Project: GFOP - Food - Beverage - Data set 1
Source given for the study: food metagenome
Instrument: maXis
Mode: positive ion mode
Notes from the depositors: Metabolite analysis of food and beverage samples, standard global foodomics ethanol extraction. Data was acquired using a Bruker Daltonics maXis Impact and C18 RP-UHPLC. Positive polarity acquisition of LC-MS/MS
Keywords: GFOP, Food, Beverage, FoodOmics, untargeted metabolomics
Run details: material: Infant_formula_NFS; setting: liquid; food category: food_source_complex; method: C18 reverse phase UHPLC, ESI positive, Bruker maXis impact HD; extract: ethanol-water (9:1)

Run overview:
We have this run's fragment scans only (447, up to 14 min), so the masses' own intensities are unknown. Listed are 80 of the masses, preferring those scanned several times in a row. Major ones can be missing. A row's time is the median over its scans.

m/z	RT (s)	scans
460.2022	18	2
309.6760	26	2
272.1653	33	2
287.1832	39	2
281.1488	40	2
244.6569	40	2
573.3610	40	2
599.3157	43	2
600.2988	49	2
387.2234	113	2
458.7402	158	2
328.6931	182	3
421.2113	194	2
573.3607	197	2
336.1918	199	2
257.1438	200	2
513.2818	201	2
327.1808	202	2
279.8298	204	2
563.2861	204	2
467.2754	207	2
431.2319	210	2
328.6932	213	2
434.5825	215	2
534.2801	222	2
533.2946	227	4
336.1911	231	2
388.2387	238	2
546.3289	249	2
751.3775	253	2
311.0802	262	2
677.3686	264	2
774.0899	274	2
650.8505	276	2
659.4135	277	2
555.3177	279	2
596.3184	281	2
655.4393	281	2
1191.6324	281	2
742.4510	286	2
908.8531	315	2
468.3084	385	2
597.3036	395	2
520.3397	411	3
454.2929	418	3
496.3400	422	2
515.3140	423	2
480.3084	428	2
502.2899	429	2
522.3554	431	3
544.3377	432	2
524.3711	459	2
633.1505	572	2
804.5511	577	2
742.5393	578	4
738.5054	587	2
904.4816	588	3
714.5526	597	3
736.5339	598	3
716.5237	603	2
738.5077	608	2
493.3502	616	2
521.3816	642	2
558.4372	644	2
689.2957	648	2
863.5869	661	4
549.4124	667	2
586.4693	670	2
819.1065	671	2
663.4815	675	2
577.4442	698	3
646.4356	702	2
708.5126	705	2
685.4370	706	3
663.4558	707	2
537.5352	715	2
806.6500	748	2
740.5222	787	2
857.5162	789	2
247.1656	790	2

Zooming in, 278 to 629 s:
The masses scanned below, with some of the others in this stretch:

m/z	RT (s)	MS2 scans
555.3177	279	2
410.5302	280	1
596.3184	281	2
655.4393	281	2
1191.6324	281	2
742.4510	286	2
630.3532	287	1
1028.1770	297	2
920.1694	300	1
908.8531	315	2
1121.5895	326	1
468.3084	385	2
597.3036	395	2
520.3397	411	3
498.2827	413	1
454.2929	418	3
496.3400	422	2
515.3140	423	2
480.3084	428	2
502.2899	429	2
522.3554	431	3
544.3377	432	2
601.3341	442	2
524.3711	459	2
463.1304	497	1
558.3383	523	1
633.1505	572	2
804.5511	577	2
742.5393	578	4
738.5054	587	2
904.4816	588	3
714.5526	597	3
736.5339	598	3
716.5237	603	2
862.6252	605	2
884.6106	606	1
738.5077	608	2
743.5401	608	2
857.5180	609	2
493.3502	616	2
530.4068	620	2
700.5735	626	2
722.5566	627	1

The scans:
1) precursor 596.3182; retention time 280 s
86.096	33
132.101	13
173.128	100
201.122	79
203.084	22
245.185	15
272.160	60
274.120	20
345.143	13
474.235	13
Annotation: Small ions: 86.096 C5H12N+.

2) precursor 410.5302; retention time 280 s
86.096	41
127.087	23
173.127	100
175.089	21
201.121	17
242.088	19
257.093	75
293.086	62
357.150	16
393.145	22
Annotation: Small ions: 127.087 C6H11N2O+, 86.096 C5H12N+.

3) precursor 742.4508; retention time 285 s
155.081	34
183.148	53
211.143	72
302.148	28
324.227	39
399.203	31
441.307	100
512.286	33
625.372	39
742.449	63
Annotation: [M+H]+ of C38H59N7O8; a weak lead is CCC(C)C(NC(=O)C(NC(=O)C1CCCN1C(=O)C(Cc1ccccc1)NC(=O)C1CCCN1C(=O)CN)C(C)CC)C(=O)NC(C(=O)O)C(C)C or something close to it. Confidence 0.52. Likely class: Polypeptides.
Candidates for C38H59N7O8 [M+H]+, with the chance of each:
CCC(C)C(NC(=O)C(NC(=O)C1CCCN1C(=O)C(Cc1ccccc1)NC(=O)C1CCCN1C(=O)CN)C(C)CC)C(=O)NC(C(=O)O)C(C)C: 0.42
CCC(C)C(NC(=O)C1CCCN1C(=O)C(Cc1ccccc1)NC(=O)C1CCCN1C(=O)CN)C(=O)NC(CC(C)C)C(=O)NC(C(=O)O)C(C)C: 0.12
not listed: 0.46
Annotated peaks:
155.081: C7H11N2O2+
183.148: C10H19N2O+
211.143: C11H19N2O2+
302.148: C16H20N3O3+
324.227: C17H30N3O3+
512.286: C27H38N5O5+
742.449: C38H60N7O8+ precursor

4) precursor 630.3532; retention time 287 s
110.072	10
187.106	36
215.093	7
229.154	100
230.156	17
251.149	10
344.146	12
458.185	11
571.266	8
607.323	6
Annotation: Unknown.

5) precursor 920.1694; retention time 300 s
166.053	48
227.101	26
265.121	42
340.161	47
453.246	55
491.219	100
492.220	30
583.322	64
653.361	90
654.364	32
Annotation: Not annotated.

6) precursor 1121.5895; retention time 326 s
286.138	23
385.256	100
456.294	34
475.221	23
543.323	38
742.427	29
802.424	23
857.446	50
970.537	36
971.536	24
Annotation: Unknown.

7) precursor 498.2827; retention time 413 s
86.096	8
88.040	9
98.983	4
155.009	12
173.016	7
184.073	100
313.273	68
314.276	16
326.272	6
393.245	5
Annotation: Tentatively the lipid LPS 16:0 (C22H44NO9P, [M+H]+). Confidence 0.69.
Annotated peaks:
86.096: C5H12N+
98.983: H4O4P+
155.009: C3H8O5P+
184.073: C5H15NO4P+
313.273: C19H37O3+

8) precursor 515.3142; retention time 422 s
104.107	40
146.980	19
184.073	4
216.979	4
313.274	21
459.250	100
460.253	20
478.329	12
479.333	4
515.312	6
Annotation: Candidate ion formulas, none certain: C26H47N2O6S+, score 0.10. Precursor loses C4H8 to 459.250. Small ions: 104.107 C5H14NO+.

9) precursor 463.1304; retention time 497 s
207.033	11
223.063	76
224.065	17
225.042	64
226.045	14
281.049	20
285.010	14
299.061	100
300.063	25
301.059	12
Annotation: Unassigned.

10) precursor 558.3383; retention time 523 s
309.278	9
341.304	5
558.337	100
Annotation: Ion formula probably C32H48NO7+. Another ion of the same compound would help confirm this. Confidence 0.53.
Annotated peaks:
309.278: C20H37O2+
341.304: C21H41O3+
558.337: C32H48NO7+ precursor

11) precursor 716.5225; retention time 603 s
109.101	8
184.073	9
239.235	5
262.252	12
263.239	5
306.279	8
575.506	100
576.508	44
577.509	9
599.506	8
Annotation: Composition C39H75NO8P+; not identified further.

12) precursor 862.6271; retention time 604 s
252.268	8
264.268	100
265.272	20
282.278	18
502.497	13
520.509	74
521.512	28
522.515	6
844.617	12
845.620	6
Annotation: [M+H]+ of Hex2Cer 18:1;O2/16:0, C46H87NO13; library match, given at the level the spectrum supports. Double-bond positions are not determined.
Annotated peaks:
252.268: C17H34N+
264.268: C18H34N+
282.278: C18H36NO+
502.497: C34H64NO+
520.509: C34H66NO2+
844.617: C46H86NO12+ loss of H2O

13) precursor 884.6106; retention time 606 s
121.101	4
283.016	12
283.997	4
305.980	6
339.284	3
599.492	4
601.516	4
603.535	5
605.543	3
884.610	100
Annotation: Appears at about the same time as scan 12, and the two masses fit one molecule, C46H87NO13, as [M+H]+ there and [M+Na]+ here. Tentatively the lipid Hex2Cer 34:1;O2 (C46H87NO13, [M+Na]+). Another ion of the same compound would help confirm this. Confidence 0.64.
Annotated peaks:
121.101: C9H13+
339.284: C19H40NaO3+
603.535: C39H71O4+
605.543: C37H74NaO4+
884.610: C46H87NNaO13+ precursor

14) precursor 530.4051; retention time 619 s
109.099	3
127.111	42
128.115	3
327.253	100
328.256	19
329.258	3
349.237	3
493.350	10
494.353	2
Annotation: C29H56NO7+; most likely C29H52O7 as [M+NH4]+. No structure assigned. Confidence 0.96.
Annotated peaks:
127.111: C8H15O+
327.253: C19H35O4+

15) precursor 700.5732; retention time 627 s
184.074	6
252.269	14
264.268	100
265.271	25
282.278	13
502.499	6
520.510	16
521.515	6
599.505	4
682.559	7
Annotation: HexCer 18:1;O2/16:0, C40H77NO8, [M+H]+; hexosylceramide by its class-specific fragments.
Annotated peaks:
252.269: C17H34N+
264.268: C18H34N+
282.278: C18H36NO+
502.499: C34H64NO+
520.510: C34H66NO2+
682.559: C40H76NO7+ loss of H2O

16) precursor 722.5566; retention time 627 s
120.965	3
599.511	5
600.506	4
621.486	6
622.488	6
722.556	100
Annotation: Elutes with scan 15, and together they fit one molecule, C40H77NO8, as [M+H]+ there and [M+Na]+ here. Without that clue: Ion formula probably C42H76NO8+. A better scan would help confirm this. Confidence 0.70.
Annotated peaks:
600.506: C39H68O4+•
621.486: C41H65O4+
722.556: C42H76NO8+ precursor

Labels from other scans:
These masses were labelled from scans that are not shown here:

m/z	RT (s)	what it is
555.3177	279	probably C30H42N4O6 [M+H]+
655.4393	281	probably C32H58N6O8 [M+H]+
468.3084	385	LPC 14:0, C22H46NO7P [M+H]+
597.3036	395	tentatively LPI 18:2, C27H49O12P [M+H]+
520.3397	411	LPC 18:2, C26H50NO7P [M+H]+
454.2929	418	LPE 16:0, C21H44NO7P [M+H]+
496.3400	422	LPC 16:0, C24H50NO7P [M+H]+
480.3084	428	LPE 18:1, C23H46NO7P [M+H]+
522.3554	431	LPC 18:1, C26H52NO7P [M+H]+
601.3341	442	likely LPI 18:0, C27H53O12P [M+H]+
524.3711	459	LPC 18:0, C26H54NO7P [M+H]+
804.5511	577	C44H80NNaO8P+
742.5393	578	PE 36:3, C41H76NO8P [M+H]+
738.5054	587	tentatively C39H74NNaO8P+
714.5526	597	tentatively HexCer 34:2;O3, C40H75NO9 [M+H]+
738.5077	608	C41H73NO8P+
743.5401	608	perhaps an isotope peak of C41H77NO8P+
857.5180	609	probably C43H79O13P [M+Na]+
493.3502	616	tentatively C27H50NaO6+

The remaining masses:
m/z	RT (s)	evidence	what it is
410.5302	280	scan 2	unknown
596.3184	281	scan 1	unknown
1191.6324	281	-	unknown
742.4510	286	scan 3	tentatively CCC(C)C(NC(=O)C(NC(=O)C1CCCN1C(=O)C(Cc1ccccc1)NC(=O)C1CCCN1C(=O)CN)C(C)CC)C(=O)NC(C(=O)O)C(C)C or an isomer, C38H59N7O8 [M+H]+
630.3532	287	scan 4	unknown
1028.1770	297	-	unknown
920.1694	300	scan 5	unknown
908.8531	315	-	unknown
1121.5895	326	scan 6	unknown
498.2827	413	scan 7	tentatively LPS 16:0, C22H44NO9P [M+H]+
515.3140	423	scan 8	unknown
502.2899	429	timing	probably [M+Na]+ of the molecule that gives 480.3084 (LPE 18:1)
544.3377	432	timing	probably [M+Na]+ of the molecule that gives 522.3554 (LPC 18:1)
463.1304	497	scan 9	unknown
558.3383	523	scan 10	tentatively C32H48NO7+
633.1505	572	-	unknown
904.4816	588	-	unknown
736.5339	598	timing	probably [M+Na]+ of the molecule that gives 714.5526 (tentatively HexCer 34:2;O3)
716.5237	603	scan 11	probably C39H75NO8P+
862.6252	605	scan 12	putatively Hex2Cer 18:1;O2/16:0, C46H87NO13 [M+H]+
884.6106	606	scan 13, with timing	probably [M+Na]+ of the molecule that gives 862.6252 (putatively Hex2Cer 18:1;O2/16:0)
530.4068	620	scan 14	probably C29H52O7 [M+NH4]+
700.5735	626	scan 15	HexCer 18:1;O2/16:0, C40H77NO8 [M+H]+
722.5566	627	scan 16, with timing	tentatively C42H76NO8+, though it may just be [M+Na]+ of the molecule that gives 700.5735 (HexCer 18:1;O2/16:0)

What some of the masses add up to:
- At 428 s, 2 masses probably come from one molecule, LPE 18:1 (C23H46NO7P): 480.3084 [M+H]+ and 502.2899 [M+Na]+.
- At 431 s, 2 masses probably come from one molecule, LPC 18:1 (C26H52NO7P): 522.3554 [M+H]+ and 544.3377 [M+Na]+.
- At 597 s, 2 masses probably come from one molecule, tentatively HexCer 34:2;O3 (C40H75NO9): 714.5526 [M+H]+ and 736.5339 [M+Na]+.
- At 605 s, 2 masses probably come from one molecule, putatively Hex2Cer 18:1;O2/16:0 (C46H87NO13): 862.6252 [M+H]+ and 884.6106 [M+Na]+.